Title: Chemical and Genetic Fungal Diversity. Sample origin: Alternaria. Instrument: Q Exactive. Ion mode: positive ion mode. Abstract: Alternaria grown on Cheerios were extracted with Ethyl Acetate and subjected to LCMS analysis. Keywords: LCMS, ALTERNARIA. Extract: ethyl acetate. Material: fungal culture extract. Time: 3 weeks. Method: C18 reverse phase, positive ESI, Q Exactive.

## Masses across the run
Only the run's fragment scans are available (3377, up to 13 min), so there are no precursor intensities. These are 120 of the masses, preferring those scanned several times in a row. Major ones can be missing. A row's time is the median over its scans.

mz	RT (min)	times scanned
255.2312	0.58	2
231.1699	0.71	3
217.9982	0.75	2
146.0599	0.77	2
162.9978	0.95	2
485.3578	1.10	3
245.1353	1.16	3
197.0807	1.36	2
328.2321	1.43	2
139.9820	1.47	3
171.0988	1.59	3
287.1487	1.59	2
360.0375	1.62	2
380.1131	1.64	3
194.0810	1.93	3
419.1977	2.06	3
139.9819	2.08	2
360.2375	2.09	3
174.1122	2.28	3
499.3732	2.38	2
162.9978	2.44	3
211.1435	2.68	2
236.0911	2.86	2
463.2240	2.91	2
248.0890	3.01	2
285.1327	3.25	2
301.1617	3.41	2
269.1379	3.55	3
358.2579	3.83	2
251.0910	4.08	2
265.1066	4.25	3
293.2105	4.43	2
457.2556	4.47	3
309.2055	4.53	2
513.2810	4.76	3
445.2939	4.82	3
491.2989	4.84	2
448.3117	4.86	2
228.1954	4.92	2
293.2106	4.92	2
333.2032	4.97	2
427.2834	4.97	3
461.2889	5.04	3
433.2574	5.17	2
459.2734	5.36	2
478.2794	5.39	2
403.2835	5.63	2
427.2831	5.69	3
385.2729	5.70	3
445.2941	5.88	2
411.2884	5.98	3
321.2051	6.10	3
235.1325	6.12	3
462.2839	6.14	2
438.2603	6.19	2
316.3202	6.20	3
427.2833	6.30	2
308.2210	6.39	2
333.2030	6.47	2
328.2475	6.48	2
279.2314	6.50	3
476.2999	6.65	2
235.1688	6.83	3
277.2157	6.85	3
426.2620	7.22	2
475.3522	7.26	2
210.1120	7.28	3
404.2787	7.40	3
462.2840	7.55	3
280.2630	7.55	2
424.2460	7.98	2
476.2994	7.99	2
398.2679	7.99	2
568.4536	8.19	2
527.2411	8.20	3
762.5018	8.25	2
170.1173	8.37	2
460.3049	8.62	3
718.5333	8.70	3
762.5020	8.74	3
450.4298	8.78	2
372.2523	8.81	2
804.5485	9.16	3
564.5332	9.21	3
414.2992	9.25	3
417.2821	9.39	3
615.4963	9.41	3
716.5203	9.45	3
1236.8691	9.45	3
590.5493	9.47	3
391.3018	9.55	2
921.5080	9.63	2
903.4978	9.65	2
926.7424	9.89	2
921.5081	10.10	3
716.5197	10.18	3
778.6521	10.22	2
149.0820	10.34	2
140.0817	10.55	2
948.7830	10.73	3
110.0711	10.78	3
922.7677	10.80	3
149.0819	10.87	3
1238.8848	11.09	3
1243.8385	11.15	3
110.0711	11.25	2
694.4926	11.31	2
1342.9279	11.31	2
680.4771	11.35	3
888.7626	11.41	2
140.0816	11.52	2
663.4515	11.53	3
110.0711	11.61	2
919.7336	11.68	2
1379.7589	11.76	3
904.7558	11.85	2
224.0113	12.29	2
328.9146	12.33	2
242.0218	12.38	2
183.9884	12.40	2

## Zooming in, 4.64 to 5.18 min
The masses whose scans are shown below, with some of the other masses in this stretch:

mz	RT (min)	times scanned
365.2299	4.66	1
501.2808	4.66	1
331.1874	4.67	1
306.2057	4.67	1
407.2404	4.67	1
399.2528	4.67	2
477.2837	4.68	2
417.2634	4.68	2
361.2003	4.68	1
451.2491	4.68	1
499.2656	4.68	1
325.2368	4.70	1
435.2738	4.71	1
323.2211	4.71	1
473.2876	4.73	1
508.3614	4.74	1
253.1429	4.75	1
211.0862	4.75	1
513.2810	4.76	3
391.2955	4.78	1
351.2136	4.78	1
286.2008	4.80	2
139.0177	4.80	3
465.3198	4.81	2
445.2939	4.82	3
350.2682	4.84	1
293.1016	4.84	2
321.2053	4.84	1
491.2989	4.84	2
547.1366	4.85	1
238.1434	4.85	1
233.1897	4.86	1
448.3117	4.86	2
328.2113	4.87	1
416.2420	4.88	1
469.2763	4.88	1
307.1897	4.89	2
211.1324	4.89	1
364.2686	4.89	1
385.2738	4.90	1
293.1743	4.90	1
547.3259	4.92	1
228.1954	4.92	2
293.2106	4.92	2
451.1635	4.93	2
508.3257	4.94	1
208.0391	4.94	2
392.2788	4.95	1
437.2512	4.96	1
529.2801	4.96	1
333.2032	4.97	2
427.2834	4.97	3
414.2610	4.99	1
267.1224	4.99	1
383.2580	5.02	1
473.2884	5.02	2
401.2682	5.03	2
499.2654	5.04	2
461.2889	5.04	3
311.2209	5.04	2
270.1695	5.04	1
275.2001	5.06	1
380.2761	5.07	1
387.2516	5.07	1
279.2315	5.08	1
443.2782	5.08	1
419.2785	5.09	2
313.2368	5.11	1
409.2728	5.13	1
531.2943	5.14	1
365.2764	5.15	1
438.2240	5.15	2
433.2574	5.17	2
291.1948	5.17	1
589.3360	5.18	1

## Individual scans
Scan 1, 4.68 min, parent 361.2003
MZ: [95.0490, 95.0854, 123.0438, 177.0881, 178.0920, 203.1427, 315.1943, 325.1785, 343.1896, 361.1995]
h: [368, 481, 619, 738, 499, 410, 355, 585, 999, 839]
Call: C21H29O5+; most likely C21H28O5 as [M+H]+. No structure assigned. (p = 0.85). Likely class: Prenol lipids.
Annotated peaks:
95.0490: C6H7O+
95.0854: C7H11+
123.0438: C7H7O2+
203.1427: C14H19O+ (C7H10O4 lost)
315.1943: C20H27O3+ (CH2O2 lost)
325.1785: C21H25O3+ (2 H2O lost)
343.1896: C21H27O4+ (H2O lost)
361.1995: precursor

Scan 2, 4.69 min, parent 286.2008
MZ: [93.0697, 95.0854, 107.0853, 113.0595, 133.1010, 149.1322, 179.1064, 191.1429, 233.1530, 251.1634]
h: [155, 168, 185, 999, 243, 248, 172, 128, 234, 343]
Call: Ion formula C15H28NO4+; adduct and structure open. (p = 0.99).
Annotated peaks:
93.0697: C7H9+ (C8H19NO4 lost)
95.0854: C7H11+ (C8H17NO4 lost)
107.0853: C8H11+ (C7H17NO4 lost)
113.0595: C6H9O2+ (C9H19NO2 lost)
133.1010: C10H13+
149.1322: C11H17+ (C4H11NO4 lost)
191.1429: C13H19O+
233.1530: C15H21O2+ (2 H2O + NH3 lost)
251.1634: C15H23O3+ (H2O + NH3 lost)

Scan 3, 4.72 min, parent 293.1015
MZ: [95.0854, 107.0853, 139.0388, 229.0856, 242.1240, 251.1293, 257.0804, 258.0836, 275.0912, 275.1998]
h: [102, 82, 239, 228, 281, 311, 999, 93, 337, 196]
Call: Tentatively Altenuene, COc1cc(O)c2c(c1)C1=CC(O)C(O)CC1(C)OC2=O or a related isomer (C15H16O6, [M+H]+). (p = 0.69).
Structure candidates for C15H16O6 [M+H]+, most likely first:
Altenuene, COc1cc(O)c2c(c1)C1=CC(O)C(O)CC1(C)OC2=O (47%)
none of these (53%)
Annotated peaks:
95.0854: C7H11+ (C8H6O6 lost)
107.0853: C8H11+ (C7H6O6 lost)
139.0388: C7H7O3+ (C8H10O3 lost)
229.0856: C14H13O3+ (CH2O2 + H2O lost)
257.0804: C15H13O4+ (2 H2O lost)
275.0912: C15H15O5+ (H2O lost)

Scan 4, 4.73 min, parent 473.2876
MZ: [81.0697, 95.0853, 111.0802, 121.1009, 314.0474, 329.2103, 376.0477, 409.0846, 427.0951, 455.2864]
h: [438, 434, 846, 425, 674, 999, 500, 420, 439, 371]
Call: By mass alone: 111.0802 C7H11O+, 95.0853 C7H11+, 81.0697 C6H9+.

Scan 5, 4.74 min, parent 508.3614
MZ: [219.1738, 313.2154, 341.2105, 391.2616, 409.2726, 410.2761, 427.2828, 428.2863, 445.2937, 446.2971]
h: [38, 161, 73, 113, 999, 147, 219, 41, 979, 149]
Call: C29H50NO6+; most likely C29H46O6 as [M+NH4]+. No structure assigned. (p = 0.76).
Annotated peaks:
391.2616: C27H35O2+
409.2726: C27H37O3+
427.2828: C27H39O4+
445.2937: C27H41O5+

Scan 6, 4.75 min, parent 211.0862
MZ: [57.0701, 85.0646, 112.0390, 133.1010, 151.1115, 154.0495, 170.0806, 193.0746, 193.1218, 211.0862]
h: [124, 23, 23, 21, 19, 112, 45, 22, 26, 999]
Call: Ion formula probably C13H11N2O+. This spectrum alone may not be enough to confirm it.

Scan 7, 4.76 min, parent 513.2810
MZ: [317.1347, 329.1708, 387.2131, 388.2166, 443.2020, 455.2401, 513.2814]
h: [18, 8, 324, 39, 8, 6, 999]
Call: C28H42NaO7+; most likely C28H42O7 as [M+Na]+. No structure assigned. (p = 0.78).
Annotated peaks:
317.1347: C16H22NaO5+ (C12H20O2 lost)
387.2131: C21H32NaO5+ (C7H10O2 lost)
513.2814: precursor

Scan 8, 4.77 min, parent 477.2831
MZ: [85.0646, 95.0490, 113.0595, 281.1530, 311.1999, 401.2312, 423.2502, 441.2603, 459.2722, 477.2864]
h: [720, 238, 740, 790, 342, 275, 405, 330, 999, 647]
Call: C27H41O7+; most likely C27H40O7 as [M+H]+. No structure assigned. (p = 0.77).
Annotated peaks:
85.0646: C5H9O+
95.0490: C6H7O+
113.0595: C6H9O2+
311.1999: C21H27O2+ (C6H14O5 lost)
401.2312: C24H33O5+ (C3H8O2 lost)
459.2722: C27H39O6+ (H2O lost)
477.2864: precursor

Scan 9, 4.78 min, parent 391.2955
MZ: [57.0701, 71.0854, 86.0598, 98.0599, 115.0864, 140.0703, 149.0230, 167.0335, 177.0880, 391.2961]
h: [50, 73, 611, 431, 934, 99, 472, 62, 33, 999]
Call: Ion formula probably C23H39N2O3+. (p = 0.61).
Annotated peaks:
57.0701: C4H9+
71.0854: C5H11+
86.0598: C4H8NO+
98.0599: C5H8NO+
115.0864: C5H11N2O+
140.0703: C7H10NO2+
149.0230: C8H5O3+
391.2961: precursor

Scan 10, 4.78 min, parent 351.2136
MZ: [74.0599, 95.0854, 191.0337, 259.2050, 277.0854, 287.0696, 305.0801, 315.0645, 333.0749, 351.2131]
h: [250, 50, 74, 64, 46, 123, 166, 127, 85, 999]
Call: Ion formula C18H32NaO5+; adduct and structure open. A better scan would help confirm this.

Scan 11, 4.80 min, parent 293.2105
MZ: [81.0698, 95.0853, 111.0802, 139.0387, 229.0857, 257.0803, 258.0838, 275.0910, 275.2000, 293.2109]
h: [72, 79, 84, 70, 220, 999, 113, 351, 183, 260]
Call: Ion formula C18H29O3+; adduct and structure open. Some main peaks are unassigned, so the spectrum may be mixed.

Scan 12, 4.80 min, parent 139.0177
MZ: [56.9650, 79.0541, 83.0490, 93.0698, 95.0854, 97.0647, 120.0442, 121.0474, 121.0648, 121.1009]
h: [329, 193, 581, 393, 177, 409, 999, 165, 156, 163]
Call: No confident match or formula.

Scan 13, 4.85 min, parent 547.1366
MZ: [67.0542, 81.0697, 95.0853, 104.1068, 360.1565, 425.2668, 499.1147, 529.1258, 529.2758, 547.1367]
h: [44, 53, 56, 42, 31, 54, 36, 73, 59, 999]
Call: Neutral losses: H2O to 529.1258. By mass alone: 104.1068 C5H14NO+, 95.0853 C7H11+, 81.0697 C6H9+, 67.0542 C5H7+. Possible markers: 104.1068 (choline).

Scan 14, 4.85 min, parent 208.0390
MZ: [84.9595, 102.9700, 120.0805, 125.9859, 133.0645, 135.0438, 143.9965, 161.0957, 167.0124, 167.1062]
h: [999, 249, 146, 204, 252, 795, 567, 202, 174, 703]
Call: Not annotated.

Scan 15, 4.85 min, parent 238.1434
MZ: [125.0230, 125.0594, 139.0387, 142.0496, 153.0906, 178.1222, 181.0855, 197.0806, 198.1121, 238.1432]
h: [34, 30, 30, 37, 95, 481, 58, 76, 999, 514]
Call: Ion formula C13H20NO3+; adduct and structure open. (p = 1.00).
Annotated peaks:
153.0906: C9H13O2+ (C4H7NO lost)
178.1222: C11H16NO+ (C2H4O2 lost)
181.0855: C10H13O3+ (C3H7N lost)
198.1121: C10H16NO3+ (C3H4 lost)
238.1432: precursor

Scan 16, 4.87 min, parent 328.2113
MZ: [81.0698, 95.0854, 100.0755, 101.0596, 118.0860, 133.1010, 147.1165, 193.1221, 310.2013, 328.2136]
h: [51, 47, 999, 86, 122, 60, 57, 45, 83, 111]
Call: Ion formula C17H30NO5+; adduct and structure open. (p = 0.98).
Annotated peaks:
81.0698: C6H9+
95.0854: C7H11+
100.0755: C5H10NO+
101.0596: C5H9O2+
118.0860: C5H12NO2+
133.1010: C10H13+ (C7H17NO5 lost)
147.1165: C11H15+ (C6H15NO5 lost)
193.1221: C12H17O2+ (C5H13NO3 lost)
310.2013: C17H28NO4+ (H2O lost)
328.2136: precursor

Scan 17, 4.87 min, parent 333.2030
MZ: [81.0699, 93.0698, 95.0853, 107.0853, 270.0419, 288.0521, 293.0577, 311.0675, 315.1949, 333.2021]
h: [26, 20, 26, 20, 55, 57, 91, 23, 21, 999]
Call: C18H30NaO4+; most likely C18H30O4 as [M+Na]+. No structure assigned. (p = 0.84).
Annotated peaks:
81.0699: C6H9+
93.0698: C7H9+
95.0853: C7H11+
107.0853: C8H11+
333.2021: precursor

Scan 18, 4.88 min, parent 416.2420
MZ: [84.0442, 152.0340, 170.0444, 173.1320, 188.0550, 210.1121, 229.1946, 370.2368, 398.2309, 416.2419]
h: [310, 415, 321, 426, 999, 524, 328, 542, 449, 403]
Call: C24H34NO5+; most likely C24H33NO5 as [M+H]+. No structure assigned. (p = 0.98).
Annotated peaks:
84.0442: C4H6NO+
152.0340: C7H6NO3+
170.0444: C7H8NO4+
173.1320: C13H17+
188.0550: C7H10NO5+
210.1121: C11H16NO3+
229.1946: C17H25+ (C7H9NO5 lost)
370.2368: C23H32NO3+ (CH2O2 lost)
398.2309: C24H32NO4+ (H2O lost)
416.2419: precursor

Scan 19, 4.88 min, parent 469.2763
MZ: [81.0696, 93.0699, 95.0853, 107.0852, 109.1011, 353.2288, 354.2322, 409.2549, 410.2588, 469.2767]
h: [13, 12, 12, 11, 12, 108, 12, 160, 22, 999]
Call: Ion formula probably C23H42NaO8+. (p = 0.56).
Annotated peaks:
81.0696: C6H9+
93.0699: C7H9+
95.0853: C7H11+
107.0852: C8H11+
109.1011: C8H13+
353.2288: C18H34NaO5+ (C5H8O3 lost)
409.2549: C21H38NaO6+ (C2H4O2 lost)
469.2767: precursor

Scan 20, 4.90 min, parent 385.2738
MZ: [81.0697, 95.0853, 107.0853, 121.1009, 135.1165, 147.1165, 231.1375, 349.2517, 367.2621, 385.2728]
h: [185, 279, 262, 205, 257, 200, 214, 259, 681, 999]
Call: Ion formula C25H37O3+; adduct and structure open. (p = 1.00).
Annotated peaks:
81.0697: C6H9+
95.0853: C7H11+
107.0853: C8H11+
135.1165: C10H15+
147.1165: C11H15+
231.1375: C15H19O2+ (C10H18O lost)
349.2517: C25H33O+ (2 H2O lost)
367.2621: C25H35O2+ (H2O lost)
385.2728: precursor

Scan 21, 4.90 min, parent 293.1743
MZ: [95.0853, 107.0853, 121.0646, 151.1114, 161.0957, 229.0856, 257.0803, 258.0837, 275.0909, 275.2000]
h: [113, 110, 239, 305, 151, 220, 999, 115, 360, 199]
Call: Ion formula C17H25O4+; adduct and structure open. A better scan would help confirm this. Some main peaks are unassigned, so the spectrum may be mixed.

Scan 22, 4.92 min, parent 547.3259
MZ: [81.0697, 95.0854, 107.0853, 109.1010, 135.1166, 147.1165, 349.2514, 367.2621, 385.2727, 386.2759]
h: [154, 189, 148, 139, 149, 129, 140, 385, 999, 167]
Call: C31H47O8+; most likely C31H46O8 as [M+H]+. No structure assigned. (p = 0.85).
Annotated peaks:
81.0697: C6H9+
95.0854: C7H11+
107.0853: C8H11+
109.1010: C8H13+
135.1166: C10H15+
147.1165: C11H15+
349.2514: C25H33O+ (C6H14O7 lost)
367.2621: C25H35O2+ (C6H12O6 lost)
385.2727: C25H37O3+ (C6H10O5 lost)

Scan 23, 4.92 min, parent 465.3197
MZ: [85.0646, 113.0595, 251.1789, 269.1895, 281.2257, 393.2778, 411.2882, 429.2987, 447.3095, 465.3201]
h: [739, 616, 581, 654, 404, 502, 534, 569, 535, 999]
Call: Ion formula C27H45O6+; adduct and structure open. (p = 0.99).
Annotated peaks:
85.0646: C5H9O+
113.0595: C6H9O2+
251.1789: C19H23+
393.2778: C27H37O2+
411.2882: C27H39O3+ (3 H2O lost)
429.2987: C27H41O4+ (2 H2O lost)
447.3095: C27H43O5+ (H2O lost)
465.3201: precursor

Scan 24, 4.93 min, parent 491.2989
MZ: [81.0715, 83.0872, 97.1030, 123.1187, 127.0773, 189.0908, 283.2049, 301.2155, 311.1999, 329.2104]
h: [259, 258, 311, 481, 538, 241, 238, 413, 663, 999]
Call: Comes out with scan 7, and the two masses fit one molecule, C28H42O7, as [M+Na]+ there and [M+H]+ here. That would make the ion C28H43O7+.
Annotated peaks:
189.0908: C12H13O2+
283.2049: C20H27O+
301.2155: C20H29O2+ (C8H14O5 lost)
311.1999: C21H27O2+ (C7H16O5 lost)
329.2104: C21H29O3+ (C7H14O4 lost)

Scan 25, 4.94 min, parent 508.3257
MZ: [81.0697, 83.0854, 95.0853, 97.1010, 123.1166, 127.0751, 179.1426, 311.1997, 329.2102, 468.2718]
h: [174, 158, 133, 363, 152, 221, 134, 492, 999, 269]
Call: C28H46NO7+; most likely C28H42O7 as [M+NH4]+. No structure assigned. (p = 0.97).
Annotated peaks:
81.0697: C6H9+
83.0854: C6H11+
95.0853: C7H11+
97.1010: C7H13+
123.1166: C9H15+
127.0751: C7H11O2+
179.1426: C12H19O+
329.2102: C21H29O3+ (C7H17NO4 lost)

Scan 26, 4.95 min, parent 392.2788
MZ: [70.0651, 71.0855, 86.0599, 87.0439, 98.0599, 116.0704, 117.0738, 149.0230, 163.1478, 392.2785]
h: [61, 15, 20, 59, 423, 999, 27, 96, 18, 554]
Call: Ion formula probably C23H38NO4+. This ion alone may not settle the call. (p = 0.70).
Annotated peaks:
70.0651: C4H8N+
87.0439: C4H7O2+
98.0599: C5H8NO+
116.0704: C5H10NO2+
149.0230: C8H5O3+
392.2785: precursor

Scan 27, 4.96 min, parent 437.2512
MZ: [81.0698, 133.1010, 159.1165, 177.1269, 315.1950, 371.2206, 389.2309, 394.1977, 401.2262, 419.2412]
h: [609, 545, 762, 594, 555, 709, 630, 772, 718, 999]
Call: Neutral losses: H2O to 419.2412. Tentative formulas, best first: C24H37O7+, score 0.78. Under C24H37O7+: peaks explained: 419.2412 C24H35O6+, 389.2309 C23H33O5+, 371.2206 C23H31O4+, 315.1950 C20H27O3+, 177.1269 C12H17O+, 159.1165 C12H15+, 133.1010 C10H13+, 81.0698 C6H9+.

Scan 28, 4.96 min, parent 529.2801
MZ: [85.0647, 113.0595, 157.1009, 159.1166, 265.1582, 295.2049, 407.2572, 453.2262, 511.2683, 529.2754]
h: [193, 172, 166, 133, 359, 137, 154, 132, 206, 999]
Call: Tentative formulas, best first: C30H41O8+, score 0.59; C31H37N4O4+, score 0.37. Under C30H41O8+: fragments: 511.2683 C30H39O7+, 453.2262 C27H33O6+, 407.2572 C27H35O3+, 295.2049 C21H27O+, 265.1582 C19H21O+, 159.1166 C12H15+, 157.1009 C12H13+, 113.0595 C6H9O2+, 85.0647 C5H9O+.

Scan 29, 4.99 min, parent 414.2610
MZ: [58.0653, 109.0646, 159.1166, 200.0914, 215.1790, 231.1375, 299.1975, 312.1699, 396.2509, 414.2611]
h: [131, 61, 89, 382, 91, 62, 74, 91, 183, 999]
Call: C25H36NO4+; most likely C25H35NO4 as [M+H]+. No structure assigned. (p = 0.89).
Structure candidates for C25H35NO4 [M+H]+, most likely first:
Phomasetin, CC=CC=CC1C(C)=CC2CC(C)CCC2C1(C)C(O)=C1C(=O)C(CO)N(C)C1=O (7%)
Coniosetin, CC=CC=CC1C(C)=CC2CC(C)CCC2C1(C)C(O)=C1C(=O)C(C(C)O)N=C1O (3%)
none of these (90%)
Annotated peaks:
58.0653: C3H8N+
109.0646: C7H9O+
159.1166: C12H15+
200.0914: C9H14NO4+
215.1790: C16H23+ (C9H13NO4 lost)
231.1375: C15H19O2+ (C10H17NO2 lost)
414.2611: precursor

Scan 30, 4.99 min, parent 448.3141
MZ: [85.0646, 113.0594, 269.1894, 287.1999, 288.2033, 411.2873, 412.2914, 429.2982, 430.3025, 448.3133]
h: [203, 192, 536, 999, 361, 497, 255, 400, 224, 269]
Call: Ion formula C27H43O5+; adduct and structure open. What was isolated is the M+1 isotope of that ion. (p = 0.98)

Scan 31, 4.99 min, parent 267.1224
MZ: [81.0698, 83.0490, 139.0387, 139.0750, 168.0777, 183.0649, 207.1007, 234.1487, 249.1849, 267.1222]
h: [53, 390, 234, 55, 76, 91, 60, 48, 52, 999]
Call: C14H19O5+; most likely C14H18O5 as [M+H]+. No structure assigned. (p = 0.87).
Annotated peaks:
81.0698: C6H9+ (C8H10O5 lost)
83.0490: C5H7O+ (C9H12O4 lost)
139.0387: C7H7O3+ (C7H12O2 lost)
139.0750: C8H11O2+ (C6H8O3 lost)
168.0777: C9H12O3+•
183.0649: C9H11O4+ (C5H8O lost)
207.1007: C12H15O3+ (C2H4O2 lost)
267.1222: precursor

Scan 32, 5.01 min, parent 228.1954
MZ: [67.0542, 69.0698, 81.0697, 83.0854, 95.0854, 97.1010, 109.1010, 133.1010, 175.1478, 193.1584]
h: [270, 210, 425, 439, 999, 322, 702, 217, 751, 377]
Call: Ion formula C13H26NO2+; adduct and structure open. (p = 1.00). Likely class: Fatty Acyls.
Annotated peaks:
67.0542: C5H7+ (C8H19NO2 lost)
69.0698: C5H9+ (C8H17NO2 lost)
81.0697: C6H9+ (C7H17NO2 lost)
83.0854: C6H11+ (C7H15NO2 lost)
95.0854: C7H11+ (C6H15NO2 lost)
97.1010: C7H13+ (C6H13NO2 lost)
109.1010: C8H13+ (C5H13NO2 lost)
133.1010: C10H13+
175.1478: C13H19+ (2 H2O + NH3 lost)
193.1584: C13H21O+ (H2O + NH3 lost)

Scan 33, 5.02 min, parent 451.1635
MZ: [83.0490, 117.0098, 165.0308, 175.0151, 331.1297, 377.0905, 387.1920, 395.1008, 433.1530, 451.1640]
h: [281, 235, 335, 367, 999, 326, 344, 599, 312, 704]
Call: Ion formula probably C19H33O8P2+. (p = 0.61).
Annotated peaks:
83.0490: C5H7O+
165.0308: C5H10O4P+
175.0151: C6H8O4P+
377.0905: C15H23O7P2+ (C4H10O lost)
395.1008: C15H25O8P2+ (C4H8 lost)
433.1530: C19H31O7P2+ (H2O lost)
451.1640: precursor

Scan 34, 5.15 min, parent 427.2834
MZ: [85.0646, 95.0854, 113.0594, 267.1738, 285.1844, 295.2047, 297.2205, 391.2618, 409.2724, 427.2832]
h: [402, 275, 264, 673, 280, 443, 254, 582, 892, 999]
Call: Ion formula C27H39O4+; adduct and structure open. (p = 0.99). Likely class: Steroids and steroid derivatives.
Annotated peaks:
85.0646: C5H9O+
95.0854: C7H11+
113.0594: C6H9O2+
267.1738: C19H23O+ (C8H16O3 lost)
285.1844: C19H25O2+ (C8H14O2 lost)
295.2047: C21H27O+ (C6H12O3 lost)
297.2205: C21H29O+ (C6H10O3 lost)
391.2618: C27H35O2+ (2 H2O lost)
409.2724: C27H37O3+ (H2O lost)
427.2832: precursor

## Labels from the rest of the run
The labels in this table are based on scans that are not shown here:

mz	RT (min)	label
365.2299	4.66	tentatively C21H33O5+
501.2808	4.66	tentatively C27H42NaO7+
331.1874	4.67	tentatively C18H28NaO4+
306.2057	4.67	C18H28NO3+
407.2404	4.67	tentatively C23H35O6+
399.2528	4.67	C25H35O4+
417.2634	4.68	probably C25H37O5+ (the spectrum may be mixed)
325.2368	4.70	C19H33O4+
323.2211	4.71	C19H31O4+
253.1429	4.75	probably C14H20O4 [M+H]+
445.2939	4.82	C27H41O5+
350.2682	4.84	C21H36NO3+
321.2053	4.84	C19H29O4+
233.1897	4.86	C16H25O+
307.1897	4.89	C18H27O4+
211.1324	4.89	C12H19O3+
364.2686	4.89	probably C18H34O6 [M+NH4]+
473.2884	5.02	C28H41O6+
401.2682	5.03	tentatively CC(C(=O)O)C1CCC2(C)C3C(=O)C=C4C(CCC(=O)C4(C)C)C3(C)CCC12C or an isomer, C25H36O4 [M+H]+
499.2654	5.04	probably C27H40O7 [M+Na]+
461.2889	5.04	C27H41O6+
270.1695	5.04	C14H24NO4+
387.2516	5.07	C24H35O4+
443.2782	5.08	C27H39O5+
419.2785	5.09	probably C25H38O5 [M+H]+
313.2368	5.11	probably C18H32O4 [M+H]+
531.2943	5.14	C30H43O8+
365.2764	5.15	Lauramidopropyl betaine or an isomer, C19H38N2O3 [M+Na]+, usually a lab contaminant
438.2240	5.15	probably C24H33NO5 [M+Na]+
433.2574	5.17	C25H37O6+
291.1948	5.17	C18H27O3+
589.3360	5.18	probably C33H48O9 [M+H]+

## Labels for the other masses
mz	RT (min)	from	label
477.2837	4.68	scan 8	probably C27H40O7 [M+H]+
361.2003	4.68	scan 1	probably C21H28O5 [M+H]+
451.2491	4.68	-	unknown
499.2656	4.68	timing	probably [M+Na]+ of the molecule that gives 477.2837 (C27H40O7)
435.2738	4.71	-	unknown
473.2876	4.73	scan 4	unknown
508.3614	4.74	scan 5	probably C29H46O6 [M+NH4]+
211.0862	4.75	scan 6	tentatively C13H11N2O+
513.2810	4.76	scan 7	probably C28H42O7 [M+Na]+
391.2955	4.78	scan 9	tentatively C23H39N2O3+
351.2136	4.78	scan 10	probably C18H32NaO5+
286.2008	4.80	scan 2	C15H28NO4+
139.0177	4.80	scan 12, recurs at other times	unknown (perhaps background, or a peak's tail)
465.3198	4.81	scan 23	C27H45O6+
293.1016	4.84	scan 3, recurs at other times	tentatively Altenuene or an isomer, C15H16O6 [M+H]+ (perhaps background, or a peak's tail)
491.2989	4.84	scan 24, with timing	probably [M+H]+ of the molecule that gives 513.2810 (C28H42O7)
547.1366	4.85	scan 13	unknown
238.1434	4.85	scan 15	C13H20NO3+
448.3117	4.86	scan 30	perhaps an isotope peak of C27H43O5+
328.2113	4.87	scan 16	C17H30NO5+
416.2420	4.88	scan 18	probably C24H33NO5 [M+H]+
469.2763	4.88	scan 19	tentatively C23H42NaO8+
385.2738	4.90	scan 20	C25H37O3+
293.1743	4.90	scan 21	probably C17H25O4+ (the spectrum may be mixed)
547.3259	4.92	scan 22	probably C31H46O8 [M+H]+
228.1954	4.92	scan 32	C13H26NO2+
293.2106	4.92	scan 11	probably C18H29O3+ (the spectrum may be mixed)
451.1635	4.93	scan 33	tentatively C19H33O8P2+
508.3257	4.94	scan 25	probably C28H42O7 [M+NH4]+
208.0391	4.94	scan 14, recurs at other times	unknown (perhaps background, or a peak's tail)
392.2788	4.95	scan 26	tentatively C23H38NO4+
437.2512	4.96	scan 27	unknown
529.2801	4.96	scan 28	unknown
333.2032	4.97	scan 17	probably C18H30O4 [M+Na]+
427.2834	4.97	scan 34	C27H39O4+
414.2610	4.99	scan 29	probably C25H35NO4 [M+H]+
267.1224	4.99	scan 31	probably C14H18O5 [M+H]+
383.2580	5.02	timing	probably [M+H-H2O]+ of the molecule that gives 401.2682 (C25H36O4)
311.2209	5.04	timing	probably [M+H]+ of the molecule that gives 333.2032 (C18H30O4)
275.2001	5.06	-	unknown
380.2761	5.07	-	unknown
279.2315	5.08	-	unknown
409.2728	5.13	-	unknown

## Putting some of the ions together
- At 4.68 min, 2 masses probably come from one molecule, C27H40O7: 477.2837 [M+H]+ and 499.2656 [M+Na]+.
- At 4.76 min, 2 masses probably come from one molecule, C28H42O7: 513.2810 [M+Na]+ and 491.2989 [M+H]+.
- At 4.97 min, 2 masses probably come from one molecule, C18H30O4: 333.2032 [M+Na]+ and 311.2209 [M+H]+.
- At 5.03 min, 2 masses probably come from one molecule, tentatively CC(C(=O)O)C1CCC2(C)C3C(=O)C=C4C(CCC(=O)C4(C)C)C3(C)CCC12C or an isomer (C25H36O4): 401.2682 [M+H]+ and 383.2580 [M+H-H2O]+.